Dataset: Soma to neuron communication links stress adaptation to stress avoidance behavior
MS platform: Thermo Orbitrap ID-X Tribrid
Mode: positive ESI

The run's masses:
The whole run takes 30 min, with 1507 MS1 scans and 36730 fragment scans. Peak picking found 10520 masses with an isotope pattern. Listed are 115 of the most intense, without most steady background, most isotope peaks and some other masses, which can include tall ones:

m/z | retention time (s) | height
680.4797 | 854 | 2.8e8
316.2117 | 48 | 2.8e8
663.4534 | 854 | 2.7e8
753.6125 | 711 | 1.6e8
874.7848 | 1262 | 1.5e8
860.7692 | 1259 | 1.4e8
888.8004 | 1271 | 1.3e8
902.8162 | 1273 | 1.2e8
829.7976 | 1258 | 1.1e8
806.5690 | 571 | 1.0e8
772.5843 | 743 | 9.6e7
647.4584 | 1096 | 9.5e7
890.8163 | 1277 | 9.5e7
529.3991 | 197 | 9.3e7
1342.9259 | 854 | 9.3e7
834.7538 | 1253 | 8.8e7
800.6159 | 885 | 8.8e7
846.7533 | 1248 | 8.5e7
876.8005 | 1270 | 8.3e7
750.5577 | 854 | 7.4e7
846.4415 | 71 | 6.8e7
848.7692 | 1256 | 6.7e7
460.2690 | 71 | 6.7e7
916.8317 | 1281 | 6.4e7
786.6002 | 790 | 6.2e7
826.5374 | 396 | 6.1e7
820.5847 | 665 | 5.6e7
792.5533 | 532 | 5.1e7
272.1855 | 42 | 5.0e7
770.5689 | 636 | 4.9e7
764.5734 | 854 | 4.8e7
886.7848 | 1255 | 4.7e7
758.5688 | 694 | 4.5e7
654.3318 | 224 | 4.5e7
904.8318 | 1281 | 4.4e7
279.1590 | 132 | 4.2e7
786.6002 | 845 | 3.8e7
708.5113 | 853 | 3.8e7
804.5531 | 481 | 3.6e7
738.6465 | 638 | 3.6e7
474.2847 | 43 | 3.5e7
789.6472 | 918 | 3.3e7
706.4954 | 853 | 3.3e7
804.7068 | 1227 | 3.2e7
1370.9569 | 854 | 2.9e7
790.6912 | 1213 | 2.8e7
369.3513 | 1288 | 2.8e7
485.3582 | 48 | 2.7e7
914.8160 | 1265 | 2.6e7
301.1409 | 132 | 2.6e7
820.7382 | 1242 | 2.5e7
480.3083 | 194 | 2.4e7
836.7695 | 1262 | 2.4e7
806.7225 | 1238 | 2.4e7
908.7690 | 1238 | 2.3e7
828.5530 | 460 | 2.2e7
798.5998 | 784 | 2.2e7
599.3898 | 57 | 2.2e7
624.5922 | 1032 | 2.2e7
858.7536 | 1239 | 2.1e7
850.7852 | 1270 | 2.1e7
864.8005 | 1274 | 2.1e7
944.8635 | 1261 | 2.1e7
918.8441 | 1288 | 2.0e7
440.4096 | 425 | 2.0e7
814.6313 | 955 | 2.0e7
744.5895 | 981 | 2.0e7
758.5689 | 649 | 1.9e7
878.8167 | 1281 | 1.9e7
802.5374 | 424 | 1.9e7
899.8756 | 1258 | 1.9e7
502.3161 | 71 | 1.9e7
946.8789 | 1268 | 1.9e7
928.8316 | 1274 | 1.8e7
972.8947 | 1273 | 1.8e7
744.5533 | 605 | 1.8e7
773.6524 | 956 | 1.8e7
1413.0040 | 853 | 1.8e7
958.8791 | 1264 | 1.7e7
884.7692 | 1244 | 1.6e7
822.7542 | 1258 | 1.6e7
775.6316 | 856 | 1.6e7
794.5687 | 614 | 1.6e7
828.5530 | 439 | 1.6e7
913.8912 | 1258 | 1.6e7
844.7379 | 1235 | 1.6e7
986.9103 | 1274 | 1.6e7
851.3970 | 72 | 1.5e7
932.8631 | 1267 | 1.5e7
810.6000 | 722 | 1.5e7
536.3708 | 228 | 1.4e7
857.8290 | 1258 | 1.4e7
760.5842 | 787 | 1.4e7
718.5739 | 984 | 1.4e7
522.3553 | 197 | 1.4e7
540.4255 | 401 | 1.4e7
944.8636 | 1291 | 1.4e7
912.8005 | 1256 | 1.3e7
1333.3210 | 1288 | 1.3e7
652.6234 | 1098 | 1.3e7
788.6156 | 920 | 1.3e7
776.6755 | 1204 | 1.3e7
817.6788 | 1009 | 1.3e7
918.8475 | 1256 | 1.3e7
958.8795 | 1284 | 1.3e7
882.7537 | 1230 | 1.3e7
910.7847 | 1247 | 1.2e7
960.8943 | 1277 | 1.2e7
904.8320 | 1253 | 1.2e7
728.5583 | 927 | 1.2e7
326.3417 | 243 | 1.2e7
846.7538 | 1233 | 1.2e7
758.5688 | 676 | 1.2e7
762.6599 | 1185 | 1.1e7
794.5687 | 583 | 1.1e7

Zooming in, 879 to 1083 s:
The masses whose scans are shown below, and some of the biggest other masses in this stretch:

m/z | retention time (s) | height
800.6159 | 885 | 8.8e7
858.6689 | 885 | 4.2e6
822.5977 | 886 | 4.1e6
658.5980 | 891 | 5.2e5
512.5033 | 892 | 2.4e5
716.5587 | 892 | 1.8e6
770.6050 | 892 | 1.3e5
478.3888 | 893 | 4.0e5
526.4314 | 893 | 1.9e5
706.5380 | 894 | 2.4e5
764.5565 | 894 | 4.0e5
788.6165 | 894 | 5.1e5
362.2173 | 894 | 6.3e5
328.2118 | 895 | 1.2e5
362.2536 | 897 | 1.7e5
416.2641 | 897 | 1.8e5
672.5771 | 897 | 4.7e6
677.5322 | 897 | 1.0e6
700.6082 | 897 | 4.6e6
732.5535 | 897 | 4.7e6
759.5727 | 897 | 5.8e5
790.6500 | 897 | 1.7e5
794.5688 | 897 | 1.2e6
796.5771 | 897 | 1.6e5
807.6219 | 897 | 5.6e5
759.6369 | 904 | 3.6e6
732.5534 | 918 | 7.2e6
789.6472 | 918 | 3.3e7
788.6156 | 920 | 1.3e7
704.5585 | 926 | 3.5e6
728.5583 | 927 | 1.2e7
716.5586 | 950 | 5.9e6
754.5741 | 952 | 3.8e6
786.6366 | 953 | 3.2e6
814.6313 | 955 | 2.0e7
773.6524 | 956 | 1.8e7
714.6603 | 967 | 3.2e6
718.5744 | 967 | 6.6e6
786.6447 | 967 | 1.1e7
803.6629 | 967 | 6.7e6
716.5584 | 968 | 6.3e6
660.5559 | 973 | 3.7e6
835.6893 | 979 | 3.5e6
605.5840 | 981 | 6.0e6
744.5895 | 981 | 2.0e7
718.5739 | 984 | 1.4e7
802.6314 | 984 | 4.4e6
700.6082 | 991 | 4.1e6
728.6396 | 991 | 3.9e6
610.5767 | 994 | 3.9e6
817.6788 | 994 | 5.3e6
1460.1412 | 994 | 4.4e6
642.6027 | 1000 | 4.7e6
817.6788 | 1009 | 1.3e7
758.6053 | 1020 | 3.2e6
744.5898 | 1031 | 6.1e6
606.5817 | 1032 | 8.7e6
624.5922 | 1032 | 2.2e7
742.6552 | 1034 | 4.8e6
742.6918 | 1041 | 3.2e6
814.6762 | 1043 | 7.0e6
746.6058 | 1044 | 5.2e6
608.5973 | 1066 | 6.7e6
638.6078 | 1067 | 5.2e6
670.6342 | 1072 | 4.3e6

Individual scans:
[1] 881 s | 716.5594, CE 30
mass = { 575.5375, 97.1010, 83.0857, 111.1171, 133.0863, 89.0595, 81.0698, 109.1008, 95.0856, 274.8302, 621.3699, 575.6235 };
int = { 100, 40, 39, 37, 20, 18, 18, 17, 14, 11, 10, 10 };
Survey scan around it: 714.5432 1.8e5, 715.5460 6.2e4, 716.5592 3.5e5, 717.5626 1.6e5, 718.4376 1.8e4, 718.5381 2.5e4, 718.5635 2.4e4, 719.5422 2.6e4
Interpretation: Ion formula C40H79NO7P+; adduct and structure open.
Assigned peaks: 81.0698 C6H9+; 83.0857 C6H11+; 95.0856 C7H11+; 97.1010 C7H13+; 109.1008 C8H13+; 111.1171 C8H15+; 575.5375 C38H71O3+ (loss of C2H8NO4P)

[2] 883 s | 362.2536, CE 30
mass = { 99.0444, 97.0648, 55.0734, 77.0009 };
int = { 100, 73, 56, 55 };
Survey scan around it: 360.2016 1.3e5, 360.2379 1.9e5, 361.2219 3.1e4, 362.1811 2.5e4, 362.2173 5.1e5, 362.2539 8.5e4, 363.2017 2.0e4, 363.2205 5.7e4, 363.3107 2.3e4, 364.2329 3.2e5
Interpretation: Ion formula C18H36NO6+; adduct and structure open.
Assigned peaks: 97.0648 C6H9O+; 99.0444 C5H7O2+

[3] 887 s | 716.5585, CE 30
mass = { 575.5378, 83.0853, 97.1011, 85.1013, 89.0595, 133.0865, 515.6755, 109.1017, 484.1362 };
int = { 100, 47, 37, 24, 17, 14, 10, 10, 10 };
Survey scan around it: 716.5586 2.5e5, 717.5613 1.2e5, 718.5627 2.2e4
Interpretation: Ion formula C40H79NO7P+; adduct and structure open.
Assigned peaks: 83.0853 C6H11+; 85.1013 C6H13+; 97.1011 C7H13+; 109.1017 C8H13+; 575.5378 C38H71O3+ (loss of C2H8NO4P)

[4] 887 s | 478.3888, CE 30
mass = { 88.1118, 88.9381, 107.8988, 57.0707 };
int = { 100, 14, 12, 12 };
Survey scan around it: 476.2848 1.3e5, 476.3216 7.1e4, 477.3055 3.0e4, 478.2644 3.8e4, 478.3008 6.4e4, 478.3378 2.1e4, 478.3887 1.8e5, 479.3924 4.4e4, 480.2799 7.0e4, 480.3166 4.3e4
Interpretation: Ion formula C29H52NO4+; adduct and structure open. Likely class: Steroids and steroid derivatives.
Assigned peaks: 57.0707 C4H9+; 88.1118 C5H14N+

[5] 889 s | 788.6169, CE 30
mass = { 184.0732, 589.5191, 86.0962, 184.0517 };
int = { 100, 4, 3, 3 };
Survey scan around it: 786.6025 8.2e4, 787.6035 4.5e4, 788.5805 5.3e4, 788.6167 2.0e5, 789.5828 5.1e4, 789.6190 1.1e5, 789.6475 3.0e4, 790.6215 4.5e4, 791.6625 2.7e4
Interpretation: Fragments are those of a phosphatidylcholine. Mass fits PC 36:1, C44H86NO8P, as [M+H]+.
Assigned peaks: 184.0732 C5H15NO4P+

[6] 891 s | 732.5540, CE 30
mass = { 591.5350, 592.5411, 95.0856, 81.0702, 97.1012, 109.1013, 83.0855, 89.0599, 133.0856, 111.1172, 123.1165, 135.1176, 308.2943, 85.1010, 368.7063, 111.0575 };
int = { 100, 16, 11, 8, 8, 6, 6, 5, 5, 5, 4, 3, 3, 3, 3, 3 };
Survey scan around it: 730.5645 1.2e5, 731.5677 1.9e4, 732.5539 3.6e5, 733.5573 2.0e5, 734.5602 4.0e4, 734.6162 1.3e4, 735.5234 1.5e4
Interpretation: Fragments are those of a phosphatidylethanolamine. Mass fits PE 35:1, C40H78NO8P, as [M+H]+.
Assigned peaks: 81.0702 C6H9+; 83.0855 C6H11+; 95.0856 C7H11+; 97.1012 C7H13+; 109.1013 C8H13+; 111.1172 C8H15+; 591.5350 C38H71O4+ (loss of C2H8NO4P)

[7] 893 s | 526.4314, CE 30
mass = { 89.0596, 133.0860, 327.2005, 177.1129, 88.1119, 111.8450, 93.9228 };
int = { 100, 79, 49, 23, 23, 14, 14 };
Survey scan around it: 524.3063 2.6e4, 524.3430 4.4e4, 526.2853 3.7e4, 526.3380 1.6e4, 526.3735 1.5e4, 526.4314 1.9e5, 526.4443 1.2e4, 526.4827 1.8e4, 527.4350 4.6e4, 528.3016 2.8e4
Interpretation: Ion formula C27H60NO8+; adduct and structure open.
Assigned peaks: 327.2005 C14H31O8+ (loss of C13H29N)

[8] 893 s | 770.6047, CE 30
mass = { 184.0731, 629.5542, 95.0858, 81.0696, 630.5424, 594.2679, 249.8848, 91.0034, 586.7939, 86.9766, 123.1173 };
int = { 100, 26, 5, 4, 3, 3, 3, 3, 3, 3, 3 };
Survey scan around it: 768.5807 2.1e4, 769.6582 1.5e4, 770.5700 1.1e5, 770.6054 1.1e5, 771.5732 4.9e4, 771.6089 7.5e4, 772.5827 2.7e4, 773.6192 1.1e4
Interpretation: Level 3: PC O-36:3 | C44H84NO7P | [M+H]+.
Assigned peaks: 81.0696 C6H9+; 95.0858 C7H11+; 184.0731 C5H15NO4P+

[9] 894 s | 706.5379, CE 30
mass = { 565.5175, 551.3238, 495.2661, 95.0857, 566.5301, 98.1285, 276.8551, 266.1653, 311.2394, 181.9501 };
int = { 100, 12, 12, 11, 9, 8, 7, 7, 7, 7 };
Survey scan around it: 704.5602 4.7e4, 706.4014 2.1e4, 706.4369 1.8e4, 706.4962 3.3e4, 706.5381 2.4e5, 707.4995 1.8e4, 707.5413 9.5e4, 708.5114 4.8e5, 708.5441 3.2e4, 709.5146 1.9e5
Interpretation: PE 33:0, C38H76NO8P, [M+H]+; phosphatidylethanolamine by its class-specific fragments.
Assigned peaks: 95.0857 C7H11+; 565.5175 C36H69O4+ (loss of C2H8NO4P)

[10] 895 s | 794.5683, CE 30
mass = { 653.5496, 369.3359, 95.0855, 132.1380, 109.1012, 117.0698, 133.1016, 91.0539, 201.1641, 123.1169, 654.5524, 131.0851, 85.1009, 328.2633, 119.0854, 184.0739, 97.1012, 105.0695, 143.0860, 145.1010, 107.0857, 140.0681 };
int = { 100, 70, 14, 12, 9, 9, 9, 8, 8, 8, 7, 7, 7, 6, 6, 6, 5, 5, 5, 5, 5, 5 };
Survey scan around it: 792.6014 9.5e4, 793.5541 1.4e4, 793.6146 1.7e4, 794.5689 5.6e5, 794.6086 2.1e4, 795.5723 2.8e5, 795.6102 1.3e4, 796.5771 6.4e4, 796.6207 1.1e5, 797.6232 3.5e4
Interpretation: Ion formula C45H81NO8P+; adduct and structure open.
Assigned peaks: 85.1009 C6H13+; 91.0539 C7H7+; 95.0855 C7H11+; 97.1012 C7H13+; 105.0695 C8H9+; 107.0857 C8H11+; 109.1012 C8H13+; 117.0698 C9H9+; 119.0854 C9H11+; 123.1169 C9H15+; 131.0851 C10H11+; 132.1380 C7H18NO+; 133.1016 C10H13+; 143.0860 C11H11+; 145.1010 C11H13+; 184.0739 C5H15NO4P+; 201.1641 C15H21+; 328.2633 C22H34NO+; 369.3359 C23H45O3+; 653.5496 C43H73O4+ (loss of C2H8NO4P)

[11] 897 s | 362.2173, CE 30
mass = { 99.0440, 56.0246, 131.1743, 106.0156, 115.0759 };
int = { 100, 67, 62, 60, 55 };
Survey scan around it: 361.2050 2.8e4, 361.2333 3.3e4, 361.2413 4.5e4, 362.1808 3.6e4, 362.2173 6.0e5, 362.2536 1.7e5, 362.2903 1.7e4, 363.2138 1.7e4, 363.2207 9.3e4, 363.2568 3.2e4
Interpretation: Ion C17H32NO7+, likely [M+NH4]+ of C17H28O7; structure open.
Structure candidates for C17H28O7 [M+NH4]+, most likely first: 47% [6-oxo-6-(2-prop-2-enoyloxyethoxy)hexyl] 6-hydroxyhexanoate, C=CC(=O)OCCOC(=O)CCCCCOC(=O)CCCCCO; 53% not listed
Assigned peaks: 99.0440 C5H7O2+; 115.0759 C6H11O2+

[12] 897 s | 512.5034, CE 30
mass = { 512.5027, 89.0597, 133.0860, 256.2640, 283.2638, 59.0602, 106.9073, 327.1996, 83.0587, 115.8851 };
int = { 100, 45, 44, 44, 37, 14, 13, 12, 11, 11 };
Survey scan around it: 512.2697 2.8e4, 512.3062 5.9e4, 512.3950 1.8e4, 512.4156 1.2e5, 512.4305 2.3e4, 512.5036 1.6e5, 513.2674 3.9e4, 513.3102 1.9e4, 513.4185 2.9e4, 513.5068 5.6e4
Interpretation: Tentative composition C32H66NO3+. A better scan would help confirm this. The spectrum may be mixed.
Assigned peaks: 256.2640 C16H34NO+; 512.5027 C32H66NO3+ precursor

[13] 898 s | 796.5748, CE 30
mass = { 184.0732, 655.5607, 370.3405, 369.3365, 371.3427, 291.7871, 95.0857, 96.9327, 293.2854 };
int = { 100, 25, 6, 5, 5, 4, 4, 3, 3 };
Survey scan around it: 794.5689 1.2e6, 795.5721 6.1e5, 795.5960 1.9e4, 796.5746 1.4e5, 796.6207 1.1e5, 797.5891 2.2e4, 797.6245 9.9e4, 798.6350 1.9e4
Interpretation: Tentative composition C45H81NO8P+. What was isolated is the M+2 isotope of that ion.

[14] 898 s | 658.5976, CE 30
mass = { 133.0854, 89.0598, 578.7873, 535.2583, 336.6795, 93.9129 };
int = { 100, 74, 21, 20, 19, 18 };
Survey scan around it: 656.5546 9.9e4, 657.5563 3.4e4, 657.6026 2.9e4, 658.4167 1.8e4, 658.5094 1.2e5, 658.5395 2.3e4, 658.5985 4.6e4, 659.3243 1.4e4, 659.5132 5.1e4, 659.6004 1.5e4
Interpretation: By mass alone: 133.0854 C6H13O3+, 89.0598 C4H9O2+. Possible markers: 133.0854 (polyethylene glycol unit), 89.0598 (polyethylene glycol unit). The spectrum may be mixed.

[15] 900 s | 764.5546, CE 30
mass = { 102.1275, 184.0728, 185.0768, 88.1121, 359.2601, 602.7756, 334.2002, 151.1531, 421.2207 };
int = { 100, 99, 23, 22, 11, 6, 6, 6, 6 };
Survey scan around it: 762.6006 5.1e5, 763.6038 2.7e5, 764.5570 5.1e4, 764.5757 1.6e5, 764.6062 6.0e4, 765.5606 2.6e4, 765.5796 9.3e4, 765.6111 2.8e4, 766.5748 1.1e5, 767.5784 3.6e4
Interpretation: By mass alone: 102.1275 C6H16N+, 88.1121 C5H14N+. The spectrum may be mixed.

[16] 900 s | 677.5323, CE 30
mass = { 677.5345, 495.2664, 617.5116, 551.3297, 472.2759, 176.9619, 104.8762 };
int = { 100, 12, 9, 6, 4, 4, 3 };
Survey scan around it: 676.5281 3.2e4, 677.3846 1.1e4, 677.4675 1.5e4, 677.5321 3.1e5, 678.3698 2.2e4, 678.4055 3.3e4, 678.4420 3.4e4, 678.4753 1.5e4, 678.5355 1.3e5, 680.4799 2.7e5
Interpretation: Tentative composition C39H74NaO7+. This ion alone may not settle the call.

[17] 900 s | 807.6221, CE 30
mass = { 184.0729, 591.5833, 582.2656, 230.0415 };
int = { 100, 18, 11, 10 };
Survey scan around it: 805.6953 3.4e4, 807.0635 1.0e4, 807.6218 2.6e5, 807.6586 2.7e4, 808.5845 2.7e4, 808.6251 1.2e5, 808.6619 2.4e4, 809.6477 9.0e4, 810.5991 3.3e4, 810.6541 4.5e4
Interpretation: Likely the lipid PS O-37:1 (C43H84NO9P, [M+NH4]+).
Assigned peaks: 184.0729 C5H15NO4P+; 230.0415 C5H13NO7P+

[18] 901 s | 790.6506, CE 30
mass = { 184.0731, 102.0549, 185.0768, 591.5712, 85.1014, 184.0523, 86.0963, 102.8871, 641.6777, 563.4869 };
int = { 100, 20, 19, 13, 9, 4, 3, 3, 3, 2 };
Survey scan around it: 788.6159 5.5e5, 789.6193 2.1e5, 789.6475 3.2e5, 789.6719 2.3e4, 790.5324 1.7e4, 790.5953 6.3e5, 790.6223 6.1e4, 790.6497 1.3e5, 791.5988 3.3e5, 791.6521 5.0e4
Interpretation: Likely the lipid PC O-36:2 (C44H86NO7P, [M+NH4]+). What was isolated is the M+1 isotope of that ion. The spectrum may be mixed.

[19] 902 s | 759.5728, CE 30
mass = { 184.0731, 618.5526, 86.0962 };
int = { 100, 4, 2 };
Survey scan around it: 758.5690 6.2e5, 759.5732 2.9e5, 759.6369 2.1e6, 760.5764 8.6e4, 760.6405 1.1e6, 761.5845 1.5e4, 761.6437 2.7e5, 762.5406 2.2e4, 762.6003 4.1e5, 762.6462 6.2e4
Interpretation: Likely the lipid PC 34:2 (C42H80NO8P, [M+H]+). What was isolated is the M+1 isotope of that ion. The spectrum may be mixed.

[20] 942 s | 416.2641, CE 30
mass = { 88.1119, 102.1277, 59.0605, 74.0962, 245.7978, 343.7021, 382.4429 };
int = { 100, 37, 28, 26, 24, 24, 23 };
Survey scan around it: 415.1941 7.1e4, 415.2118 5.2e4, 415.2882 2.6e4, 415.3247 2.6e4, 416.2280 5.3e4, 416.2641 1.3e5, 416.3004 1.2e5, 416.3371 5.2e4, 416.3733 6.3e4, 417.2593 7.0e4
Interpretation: By mass alone: 102.1277 C6H16N+, 88.1119 C5H14N+, 74.0962 C4H12N+, 59.0605 C2H7N2+. The spectrum may be mixed.

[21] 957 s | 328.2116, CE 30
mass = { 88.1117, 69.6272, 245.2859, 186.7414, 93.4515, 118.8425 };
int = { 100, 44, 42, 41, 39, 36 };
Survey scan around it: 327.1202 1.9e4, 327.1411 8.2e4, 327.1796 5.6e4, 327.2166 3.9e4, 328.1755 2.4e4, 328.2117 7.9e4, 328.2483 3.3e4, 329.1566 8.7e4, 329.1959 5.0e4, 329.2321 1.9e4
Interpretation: Tentative composition C17H30NO5+. This ion alone may not settle the call. Some main peaks are unassigned, so the spectrum may be mixed.

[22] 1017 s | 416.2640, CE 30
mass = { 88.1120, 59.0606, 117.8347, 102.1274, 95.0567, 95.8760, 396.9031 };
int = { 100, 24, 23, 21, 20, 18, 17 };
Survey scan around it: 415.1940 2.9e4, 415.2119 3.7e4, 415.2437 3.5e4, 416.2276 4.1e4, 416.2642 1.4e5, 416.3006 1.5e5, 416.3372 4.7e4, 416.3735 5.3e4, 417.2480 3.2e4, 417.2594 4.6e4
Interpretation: By mass alone: 102.1274 C6H16N+, 88.1120 C5H14N+, 59.0606 C2H7N2+. The spectrum may be mixed.

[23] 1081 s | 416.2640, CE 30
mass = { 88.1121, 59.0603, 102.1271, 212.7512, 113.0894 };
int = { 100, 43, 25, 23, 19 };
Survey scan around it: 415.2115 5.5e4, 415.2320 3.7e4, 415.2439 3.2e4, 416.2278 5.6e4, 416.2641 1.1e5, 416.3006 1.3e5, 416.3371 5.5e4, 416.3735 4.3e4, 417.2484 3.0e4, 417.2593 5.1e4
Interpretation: By mass alone: 102.1271 C6H16N+, 88.1121 C5H14N+, 59.0603 C2H7N2+. The spectrum may be mixed.

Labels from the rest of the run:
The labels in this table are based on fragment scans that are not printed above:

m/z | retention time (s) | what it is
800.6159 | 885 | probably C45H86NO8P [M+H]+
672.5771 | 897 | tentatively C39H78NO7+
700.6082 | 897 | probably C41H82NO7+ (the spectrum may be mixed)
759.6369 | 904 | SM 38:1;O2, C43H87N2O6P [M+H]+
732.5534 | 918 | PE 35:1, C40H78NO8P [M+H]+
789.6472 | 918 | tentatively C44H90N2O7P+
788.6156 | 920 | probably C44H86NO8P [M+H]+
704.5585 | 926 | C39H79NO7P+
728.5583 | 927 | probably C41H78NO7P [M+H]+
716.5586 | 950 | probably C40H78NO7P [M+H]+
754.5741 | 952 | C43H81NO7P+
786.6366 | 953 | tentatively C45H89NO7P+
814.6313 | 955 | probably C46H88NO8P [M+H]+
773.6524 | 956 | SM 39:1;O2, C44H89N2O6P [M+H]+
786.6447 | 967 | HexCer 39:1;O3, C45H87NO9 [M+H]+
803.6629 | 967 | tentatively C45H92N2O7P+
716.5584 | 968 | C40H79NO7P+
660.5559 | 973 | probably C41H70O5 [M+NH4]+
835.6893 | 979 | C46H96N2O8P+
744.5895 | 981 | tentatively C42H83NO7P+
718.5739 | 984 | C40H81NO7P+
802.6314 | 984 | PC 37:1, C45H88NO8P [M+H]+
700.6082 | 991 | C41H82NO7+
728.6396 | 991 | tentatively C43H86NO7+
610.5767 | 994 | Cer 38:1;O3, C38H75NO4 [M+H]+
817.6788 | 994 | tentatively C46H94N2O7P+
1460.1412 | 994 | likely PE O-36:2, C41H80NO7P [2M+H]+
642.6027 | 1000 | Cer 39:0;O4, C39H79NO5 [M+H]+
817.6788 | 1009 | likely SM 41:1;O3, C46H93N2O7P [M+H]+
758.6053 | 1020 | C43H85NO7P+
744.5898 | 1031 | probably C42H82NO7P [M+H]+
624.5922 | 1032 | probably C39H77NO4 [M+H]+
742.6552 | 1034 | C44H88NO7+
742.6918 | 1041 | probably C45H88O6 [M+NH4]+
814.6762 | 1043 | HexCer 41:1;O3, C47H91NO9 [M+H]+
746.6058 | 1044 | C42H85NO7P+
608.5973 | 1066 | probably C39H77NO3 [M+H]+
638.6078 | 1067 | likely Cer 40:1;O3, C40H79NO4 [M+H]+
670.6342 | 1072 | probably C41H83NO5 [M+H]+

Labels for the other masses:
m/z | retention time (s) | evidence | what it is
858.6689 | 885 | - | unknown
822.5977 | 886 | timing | probably [M+Na]+ of the molecule that gives 800.6159 (C45H86NO8P)
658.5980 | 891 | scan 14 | unknown
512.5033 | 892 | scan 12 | tentatively C32H66NO3+ (the spectrum may be mixed)
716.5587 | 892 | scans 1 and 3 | C40H79NO7P+
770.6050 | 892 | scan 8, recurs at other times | PC O-36:3, C44H84NO7P [M+H]+ (perhaps background, or a peak's tail)
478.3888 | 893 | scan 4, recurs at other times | C29H52NO4+ (perhaps background, or a peak's tail)
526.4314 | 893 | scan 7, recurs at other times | C27H60NO8+ (perhaps background, or a peak's tail)
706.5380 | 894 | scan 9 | PE 33:0, C38H76NO8P [M+H]+
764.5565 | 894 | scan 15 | unknown
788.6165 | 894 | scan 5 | PC 36:1, C44H86NO8P [M+H]+
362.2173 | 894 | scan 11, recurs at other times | probably C17H28O7 [M+NH4]+ (perhaps background, or a peak's tail)
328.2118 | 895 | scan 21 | tentatively C17H30NO5+ (the spectrum may be mixed)
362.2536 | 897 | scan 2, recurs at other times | C18H36NO6+ (perhaps background, or a peak's tail)
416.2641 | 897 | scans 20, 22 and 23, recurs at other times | unknown (perhaps background, or a peak's tail)
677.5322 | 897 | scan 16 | tentatively C39H74NaO7+
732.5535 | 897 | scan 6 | PE 35:1, C40H78NO8P [M+H]+
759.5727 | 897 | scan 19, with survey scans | probably an isotope peak of 758.5690
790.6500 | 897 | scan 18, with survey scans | probably an isotope peak of 789.6475
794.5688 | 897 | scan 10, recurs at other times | C45H81NO8P+ (perhaps background, or a peak's tail)
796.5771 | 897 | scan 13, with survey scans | probably an isotope peak of 794.5688
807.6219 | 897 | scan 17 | likely PS O-37:1, C43H84NO9P [M+NH4]+
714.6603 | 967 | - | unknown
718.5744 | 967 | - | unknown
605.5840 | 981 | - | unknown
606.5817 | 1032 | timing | probably [M+H-H2O]+ of the molecule that gives 624.5922 (C39H77NO4)

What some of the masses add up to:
- At 885 s, 2 masses probably come from one molecule, C45H86NO8P: 800.6159 [M+H]+ and 822.5977 [M+Na]+.
- At 1032 s, 2 masses probably come from one molecule, C39H77NO4: 624.5922 [M+H]+ and 606.5817 [M+H-H2O]+.